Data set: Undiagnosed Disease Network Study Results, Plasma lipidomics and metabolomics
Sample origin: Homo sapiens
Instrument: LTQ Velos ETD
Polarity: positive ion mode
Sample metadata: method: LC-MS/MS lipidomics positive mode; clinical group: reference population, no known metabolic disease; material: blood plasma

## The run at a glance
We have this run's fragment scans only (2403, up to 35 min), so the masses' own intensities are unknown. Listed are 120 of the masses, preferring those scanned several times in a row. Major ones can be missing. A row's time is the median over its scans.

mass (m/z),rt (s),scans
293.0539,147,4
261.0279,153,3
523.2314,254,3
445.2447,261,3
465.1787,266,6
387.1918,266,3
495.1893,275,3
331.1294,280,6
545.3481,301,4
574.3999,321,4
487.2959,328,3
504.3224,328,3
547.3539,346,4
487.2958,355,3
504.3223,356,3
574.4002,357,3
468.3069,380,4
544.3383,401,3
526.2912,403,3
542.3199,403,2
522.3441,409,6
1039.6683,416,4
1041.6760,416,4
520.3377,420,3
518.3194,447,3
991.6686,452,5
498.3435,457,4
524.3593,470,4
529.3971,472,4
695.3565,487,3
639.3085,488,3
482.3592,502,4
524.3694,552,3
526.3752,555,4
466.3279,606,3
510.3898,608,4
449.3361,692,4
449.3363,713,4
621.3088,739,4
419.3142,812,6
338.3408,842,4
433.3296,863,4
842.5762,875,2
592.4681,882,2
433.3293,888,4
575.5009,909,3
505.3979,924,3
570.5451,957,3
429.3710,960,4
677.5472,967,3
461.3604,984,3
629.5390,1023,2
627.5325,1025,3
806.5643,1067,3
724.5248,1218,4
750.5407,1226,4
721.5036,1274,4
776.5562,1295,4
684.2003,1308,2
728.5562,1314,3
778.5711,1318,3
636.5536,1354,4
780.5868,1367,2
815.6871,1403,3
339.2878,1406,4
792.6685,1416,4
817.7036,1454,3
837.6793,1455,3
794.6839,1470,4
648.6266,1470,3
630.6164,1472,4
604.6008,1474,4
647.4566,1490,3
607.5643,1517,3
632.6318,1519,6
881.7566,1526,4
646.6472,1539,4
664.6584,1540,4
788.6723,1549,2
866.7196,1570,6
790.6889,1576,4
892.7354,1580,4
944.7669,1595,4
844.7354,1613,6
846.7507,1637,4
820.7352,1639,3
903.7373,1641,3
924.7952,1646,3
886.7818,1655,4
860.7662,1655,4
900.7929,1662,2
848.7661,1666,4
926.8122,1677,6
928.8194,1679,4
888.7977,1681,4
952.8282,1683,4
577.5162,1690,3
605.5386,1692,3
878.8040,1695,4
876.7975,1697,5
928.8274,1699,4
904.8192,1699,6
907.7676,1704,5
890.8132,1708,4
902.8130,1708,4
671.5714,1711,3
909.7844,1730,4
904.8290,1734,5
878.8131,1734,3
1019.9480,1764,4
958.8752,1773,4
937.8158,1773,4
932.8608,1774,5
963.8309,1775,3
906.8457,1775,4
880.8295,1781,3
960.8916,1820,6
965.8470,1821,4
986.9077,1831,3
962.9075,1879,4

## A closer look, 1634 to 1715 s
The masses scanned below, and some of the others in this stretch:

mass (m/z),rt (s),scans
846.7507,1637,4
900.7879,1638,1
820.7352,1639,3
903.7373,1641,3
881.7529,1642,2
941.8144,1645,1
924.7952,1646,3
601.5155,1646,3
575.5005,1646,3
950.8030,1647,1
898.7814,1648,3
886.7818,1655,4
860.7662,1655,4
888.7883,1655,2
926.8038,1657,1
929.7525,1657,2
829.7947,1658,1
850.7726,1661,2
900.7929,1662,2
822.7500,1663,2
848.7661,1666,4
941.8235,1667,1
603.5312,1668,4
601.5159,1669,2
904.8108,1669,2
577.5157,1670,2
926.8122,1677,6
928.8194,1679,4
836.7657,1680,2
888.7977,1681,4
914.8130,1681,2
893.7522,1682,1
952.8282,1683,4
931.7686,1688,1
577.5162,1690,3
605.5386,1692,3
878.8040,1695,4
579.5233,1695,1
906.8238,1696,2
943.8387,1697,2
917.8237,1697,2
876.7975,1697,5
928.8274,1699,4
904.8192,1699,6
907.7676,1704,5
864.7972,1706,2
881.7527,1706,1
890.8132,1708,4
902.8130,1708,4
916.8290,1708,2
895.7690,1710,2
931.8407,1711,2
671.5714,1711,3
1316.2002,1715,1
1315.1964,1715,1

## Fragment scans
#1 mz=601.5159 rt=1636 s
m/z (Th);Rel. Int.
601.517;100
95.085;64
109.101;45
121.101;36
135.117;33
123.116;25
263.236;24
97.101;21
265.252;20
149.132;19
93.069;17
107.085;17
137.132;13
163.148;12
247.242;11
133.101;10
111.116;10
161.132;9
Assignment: Ion formula probably C39H69O4+. Confidence 0.85.
Annotated peaks:
601.517 = C39H69O4+ (precursor)
265.252 = C18H33O+
263.236 = C18H31O+
247.242 = C18H31+
163.148 = C12H19+
161.132 = C12H17+
149.132 = C11H17+
137.132 = C10H17+
135.117 = C10H15+
133.101 = C10H13+
123.116 = C9H15+
121.101 = C9H13+
111.116 = C8H15+
109.101 = C8H13+
107.085 = C8H11+
97.101 = C7H13+
95.085 = C7H11+
93.069 = C7H9+

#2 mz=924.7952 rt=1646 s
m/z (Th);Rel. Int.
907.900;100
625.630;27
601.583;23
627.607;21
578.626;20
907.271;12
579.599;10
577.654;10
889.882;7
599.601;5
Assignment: The ion is C59H106NO6+. A better scan would help confirm this. Much of the strong signal is not assigned to this ion.

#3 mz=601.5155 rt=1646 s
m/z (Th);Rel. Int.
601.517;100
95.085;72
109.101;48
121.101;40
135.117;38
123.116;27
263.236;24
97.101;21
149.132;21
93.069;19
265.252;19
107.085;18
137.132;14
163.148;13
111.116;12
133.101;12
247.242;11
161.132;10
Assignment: C39H69O4+; most likely C39H70O5 as [M+H-H2O]+. No structure assigned. Confidence 0.85.
Annotated peaks:
601.517 = C39H69O4+ (precursor)
265.252 = C18H33O+
263.236 = C18H31O+
247.242 = C18H31+
163.148 = C12H19+
161.132 = C12H17+
149.132 = C11H17+
137.132 = C10H17+
135.117 = C10H15+
133.101 = C10H13+
123.116 = C9H15+
121.101 = C9H13+
111.116 = C8H15+
109.101 = C8H13+
107.085 = C8H11+
97.101 = C7H13+
95.085 = C7H11+
93.069 = C7H9+

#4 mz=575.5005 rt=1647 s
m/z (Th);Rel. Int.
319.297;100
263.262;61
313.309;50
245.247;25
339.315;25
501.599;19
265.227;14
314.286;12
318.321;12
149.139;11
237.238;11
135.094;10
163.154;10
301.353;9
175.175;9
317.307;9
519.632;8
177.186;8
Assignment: Ion formula probably C37H67O4+.

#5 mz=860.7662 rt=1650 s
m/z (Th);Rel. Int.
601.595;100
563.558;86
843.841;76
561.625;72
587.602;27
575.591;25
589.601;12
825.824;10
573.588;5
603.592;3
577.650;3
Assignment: Ion formula probably C54H102NO6+. A better scan would help confirm this.

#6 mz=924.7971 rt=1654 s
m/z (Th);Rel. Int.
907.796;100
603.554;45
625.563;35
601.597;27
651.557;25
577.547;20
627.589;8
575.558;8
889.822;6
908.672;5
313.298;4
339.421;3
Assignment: Ion formula probably C59H106NO6+. Confidence 0.88.
Annotated peaks:
907.796 = C59H105NO5+•
651.557 = C43H73NO3+•
627.589 = C39H79O5+
603.554 = C36H75O6+

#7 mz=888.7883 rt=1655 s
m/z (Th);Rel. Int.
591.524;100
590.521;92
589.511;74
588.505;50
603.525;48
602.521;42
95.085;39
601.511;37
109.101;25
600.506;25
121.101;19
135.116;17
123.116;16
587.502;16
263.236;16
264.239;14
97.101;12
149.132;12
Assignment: The ion is C56H104NO6+. The selected precursor is its M+2 isotope peak.

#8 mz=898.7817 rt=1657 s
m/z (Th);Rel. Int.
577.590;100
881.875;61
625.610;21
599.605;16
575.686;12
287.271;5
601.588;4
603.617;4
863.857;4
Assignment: C57H104NO6+; most likely C57H100O6 as [M+NH4]+. No structure assigned. Confidence 0.79.
Annotated peaks:
625.610 = C40H81O4+
577.590 = C39H77O2+

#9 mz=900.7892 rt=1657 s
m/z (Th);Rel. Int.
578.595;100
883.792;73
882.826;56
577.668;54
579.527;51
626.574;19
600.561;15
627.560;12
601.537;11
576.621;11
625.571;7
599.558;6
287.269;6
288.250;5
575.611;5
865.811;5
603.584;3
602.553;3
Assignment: The ion is C57H104NO6+. The selected precursor is its M+2 isotope peak.

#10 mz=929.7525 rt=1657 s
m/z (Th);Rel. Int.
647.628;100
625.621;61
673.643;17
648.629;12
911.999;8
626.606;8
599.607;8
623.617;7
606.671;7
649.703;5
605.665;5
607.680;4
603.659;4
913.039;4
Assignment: C59H102NaO6+; most likely C59H102O6 as [M+Na]+. No structure assigned. Confidence 0.90. Likely class: Glycerolipids. A better scan would help confirm this.
Annotated peaks:
673.643 = C43H86NaO3+
647.628 = C41H84NaO3+
599.607 = C40H80NaO+

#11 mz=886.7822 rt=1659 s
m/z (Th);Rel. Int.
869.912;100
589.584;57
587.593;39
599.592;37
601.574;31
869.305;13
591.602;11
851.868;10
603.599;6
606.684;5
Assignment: Ion formula probably C56H104NO6+.

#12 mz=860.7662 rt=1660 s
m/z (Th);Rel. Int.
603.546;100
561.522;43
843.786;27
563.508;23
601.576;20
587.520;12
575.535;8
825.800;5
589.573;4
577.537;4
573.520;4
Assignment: Ion formula probably C54H102NO6+.

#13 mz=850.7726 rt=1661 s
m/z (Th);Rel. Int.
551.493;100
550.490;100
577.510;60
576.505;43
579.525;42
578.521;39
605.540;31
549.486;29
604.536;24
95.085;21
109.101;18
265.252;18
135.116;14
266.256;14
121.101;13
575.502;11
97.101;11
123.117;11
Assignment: The ion is C53H102NO6+. The selected precursor is its M+2 isotope peak.

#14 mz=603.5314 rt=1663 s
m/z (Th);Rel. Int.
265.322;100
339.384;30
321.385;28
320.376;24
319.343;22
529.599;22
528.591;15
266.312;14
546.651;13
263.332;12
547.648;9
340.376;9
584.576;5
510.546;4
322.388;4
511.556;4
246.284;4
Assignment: The ion is C39H71O4+. A better scan would help confirm this.

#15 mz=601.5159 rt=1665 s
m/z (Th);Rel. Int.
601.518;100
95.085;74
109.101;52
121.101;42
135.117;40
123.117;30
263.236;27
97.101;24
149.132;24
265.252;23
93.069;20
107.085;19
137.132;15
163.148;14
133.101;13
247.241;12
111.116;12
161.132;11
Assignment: Ion formula probably C39H69O4+. Confidence 0.85.
Annotated peaks:
601.518 = C39H69O4+ (precursor)
265.252 = C18H33O+
263.236 = C18H31O+
247.241 = C18H31+
163.148 = C12H19+
161.132 = C12H17+
149.132 = C11H17+
137.132 = C10H17+
135.117 = C10H15+
133.101 = C10H13+
123.117 = C9H15+
121.101 = C9H13+
111.116 = C8H15+
109.101 = C8H13+
107.085 = C8H11+
97.101 = C7H13+
95.085 = C7H11+
93.069 = C7H9+

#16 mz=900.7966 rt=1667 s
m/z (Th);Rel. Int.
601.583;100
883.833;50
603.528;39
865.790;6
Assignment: The ion is C57H106NO6+. A better scan would help confirm this.

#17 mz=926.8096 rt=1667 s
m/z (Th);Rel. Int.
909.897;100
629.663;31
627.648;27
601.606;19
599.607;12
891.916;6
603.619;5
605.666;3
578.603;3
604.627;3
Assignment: Ion formula probably C59H108NO6+. A better scan would help confirm this. Much of the strong signal is not assigned to this ion.

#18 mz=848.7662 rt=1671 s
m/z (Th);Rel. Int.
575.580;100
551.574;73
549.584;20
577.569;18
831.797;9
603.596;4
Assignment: The ion is C53H102NO6+. A better scan would help confirm this.

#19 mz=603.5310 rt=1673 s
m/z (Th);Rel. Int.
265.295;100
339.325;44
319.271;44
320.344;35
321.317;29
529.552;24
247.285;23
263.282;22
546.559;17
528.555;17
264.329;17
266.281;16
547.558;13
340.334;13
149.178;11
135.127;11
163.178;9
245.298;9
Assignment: The ion is C39H71O4+. A better scan would help confirm this.

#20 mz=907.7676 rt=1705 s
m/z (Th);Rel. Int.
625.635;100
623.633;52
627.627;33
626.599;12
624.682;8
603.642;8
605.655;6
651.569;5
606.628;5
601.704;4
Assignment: The ion is C57H104NaO6+. A better scan would help confirm this.

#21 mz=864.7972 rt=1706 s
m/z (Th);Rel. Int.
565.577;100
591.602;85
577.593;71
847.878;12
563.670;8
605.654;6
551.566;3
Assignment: The ion is C54H106NO6+. A better scan would help confirm this.

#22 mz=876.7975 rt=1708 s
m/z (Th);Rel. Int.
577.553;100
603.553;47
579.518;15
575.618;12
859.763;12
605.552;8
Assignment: Ion formula probably C55H106NO6+.
Annotated peaks:
603.553 = C36H75O6+
577.553 = C38H73O3+

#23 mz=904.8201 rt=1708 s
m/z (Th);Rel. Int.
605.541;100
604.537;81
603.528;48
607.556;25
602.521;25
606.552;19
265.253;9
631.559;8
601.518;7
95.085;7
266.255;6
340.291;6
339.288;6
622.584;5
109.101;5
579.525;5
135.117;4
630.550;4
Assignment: Ion formula probably C57H108NO6+. The selected precursor is its M+2 isotope peak.

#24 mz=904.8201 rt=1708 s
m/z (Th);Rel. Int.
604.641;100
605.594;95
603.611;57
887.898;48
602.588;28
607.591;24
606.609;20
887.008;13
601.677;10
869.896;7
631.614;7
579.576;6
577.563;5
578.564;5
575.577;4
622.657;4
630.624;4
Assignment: Ion formula probably C57H108NO6+. The selected precursor is its M+2 isotope peak.

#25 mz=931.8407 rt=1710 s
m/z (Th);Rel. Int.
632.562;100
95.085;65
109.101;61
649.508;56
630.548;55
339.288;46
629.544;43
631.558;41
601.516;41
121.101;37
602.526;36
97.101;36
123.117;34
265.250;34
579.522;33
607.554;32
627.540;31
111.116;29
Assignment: By mass alone: 123.117 C9H15+, 121.101 C9H13+, 111.116 C8H15+, 109.101 C8H13+, 97.101 C7H13+, 95.085 C7H11+. No formula scored well. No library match.

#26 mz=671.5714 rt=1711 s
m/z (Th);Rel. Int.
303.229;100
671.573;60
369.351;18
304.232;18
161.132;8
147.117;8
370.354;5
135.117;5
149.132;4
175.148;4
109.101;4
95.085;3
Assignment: A weak lead: CE 18:2, C45H76O2, [M+Na]+. Confidence 0.57.
Annotated peaks:
671.573 = C45H76NaO2+ (precursor)
369.351 = C27H45+
303.229 = C18H32NaO2+
175.148 = C13H19+
161.132 = C12H17+
149.132 = C11H17+
147.117 = C11H15+
135.117 = C10H15+

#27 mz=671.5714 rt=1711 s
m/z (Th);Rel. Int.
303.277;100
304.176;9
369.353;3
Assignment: The ion is C45H76NaO2+. A better scan would help confirm this. Much of the strong signal is not assigned to this ion.

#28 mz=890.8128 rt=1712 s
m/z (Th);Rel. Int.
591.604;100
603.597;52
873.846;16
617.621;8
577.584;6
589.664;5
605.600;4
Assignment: Ion formula probably C56H108NO6+. A better scan would help confirm this. Confidence 0.69.
Annotated peaks:
617.621 = C42H81O2+
591.604 = C40H79O2+
589.664 = C42H85+

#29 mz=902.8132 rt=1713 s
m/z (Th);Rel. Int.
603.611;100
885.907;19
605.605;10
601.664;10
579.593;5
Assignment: The ion is C57H108NO6+.

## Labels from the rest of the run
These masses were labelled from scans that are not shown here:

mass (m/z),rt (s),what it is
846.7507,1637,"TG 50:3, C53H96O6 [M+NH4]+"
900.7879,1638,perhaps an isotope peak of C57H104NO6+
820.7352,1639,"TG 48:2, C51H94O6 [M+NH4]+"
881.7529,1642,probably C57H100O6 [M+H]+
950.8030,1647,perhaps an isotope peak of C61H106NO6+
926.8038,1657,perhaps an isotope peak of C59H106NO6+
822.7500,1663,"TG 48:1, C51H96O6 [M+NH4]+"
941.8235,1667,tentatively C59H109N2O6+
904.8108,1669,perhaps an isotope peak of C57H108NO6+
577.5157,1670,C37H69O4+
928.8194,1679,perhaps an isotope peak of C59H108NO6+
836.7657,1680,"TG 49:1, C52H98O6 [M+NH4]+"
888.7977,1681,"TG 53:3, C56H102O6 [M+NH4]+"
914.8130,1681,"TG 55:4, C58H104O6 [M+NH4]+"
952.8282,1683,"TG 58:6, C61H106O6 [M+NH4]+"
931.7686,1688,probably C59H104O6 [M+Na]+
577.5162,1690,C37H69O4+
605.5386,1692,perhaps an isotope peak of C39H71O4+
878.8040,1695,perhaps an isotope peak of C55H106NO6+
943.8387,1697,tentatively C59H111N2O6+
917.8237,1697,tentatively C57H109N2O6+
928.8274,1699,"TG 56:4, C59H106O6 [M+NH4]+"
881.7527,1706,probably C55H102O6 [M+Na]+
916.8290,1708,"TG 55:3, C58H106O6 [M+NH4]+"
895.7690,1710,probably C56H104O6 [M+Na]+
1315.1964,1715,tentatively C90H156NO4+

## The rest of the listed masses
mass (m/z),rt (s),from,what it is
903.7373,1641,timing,probably [M+Na]+ of the molecule that gives 881.7529 (C57H100O6)
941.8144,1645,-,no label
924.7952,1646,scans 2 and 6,probably C59H106NO6+ (the spectrum may be mixed)
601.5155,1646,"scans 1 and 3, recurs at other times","probably C39H70O5 [M+H-H2O]+ (perhaps background, or a peak's tail)"
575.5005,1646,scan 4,tentatively C37H67O4+
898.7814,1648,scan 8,probably C57H100O6 [M+NH4]+
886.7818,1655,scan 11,tentatively C56H104NO6+
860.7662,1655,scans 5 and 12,tentatively C54H102NO6+
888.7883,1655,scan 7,perhaps an isotope peak of C56H104NO6+
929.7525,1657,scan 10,probably C59H102O6 [M+Na]+
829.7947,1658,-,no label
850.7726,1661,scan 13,perhaps an isotope peak of C53H102NO6+
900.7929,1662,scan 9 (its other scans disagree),perhaps an isotope peak of C57H104NO6+
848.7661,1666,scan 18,probably C53H102NO6+
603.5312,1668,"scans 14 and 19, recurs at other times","probably C39H71O4+ (perhaps background, or a peak's tail)"
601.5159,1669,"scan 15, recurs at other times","tentatively C39H69O4+ (perhaps background, or a peak's tail)"
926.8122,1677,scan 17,tentatively C59H108NO6+ (the spectrum may be mixed)
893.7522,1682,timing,probably [M+Na]+ of the molecule that gives 888.7977 (TG 53:3)
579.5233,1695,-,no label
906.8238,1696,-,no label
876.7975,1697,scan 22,tentatively C55H106NO6+
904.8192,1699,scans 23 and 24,perhaps an isotope peak of C57H108NO6+
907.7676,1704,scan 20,probably C57H104NaO6+
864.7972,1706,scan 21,probably C54H106NO6+
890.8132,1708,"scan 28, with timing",probably [M+NH4]+ of the molecule that gives 895.7690 (C56H104O6)
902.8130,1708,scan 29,probably C57H108NO6+
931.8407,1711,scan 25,no label
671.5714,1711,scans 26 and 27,"tentatively CE 18:2, C45H76O2 [M+Na]+"
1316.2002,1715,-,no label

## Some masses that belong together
- At 1642 s, 2 masses probably come from one molecule, C57H100O6: 881.7529 [M+H]+ and 903.7373 [M+Na]+.
- At 1681 s, 2 masses probably come from one molecule, TG 53:3 (C56H102O6): 888.7977 [M+NH4]+ and 893.7522 [M+Na]+.
- At 1710 s, 2 masses probably come from one molecule, C56H104O6: 895.7690 [M+Na]+ and 890.8132 [M+NH4]+.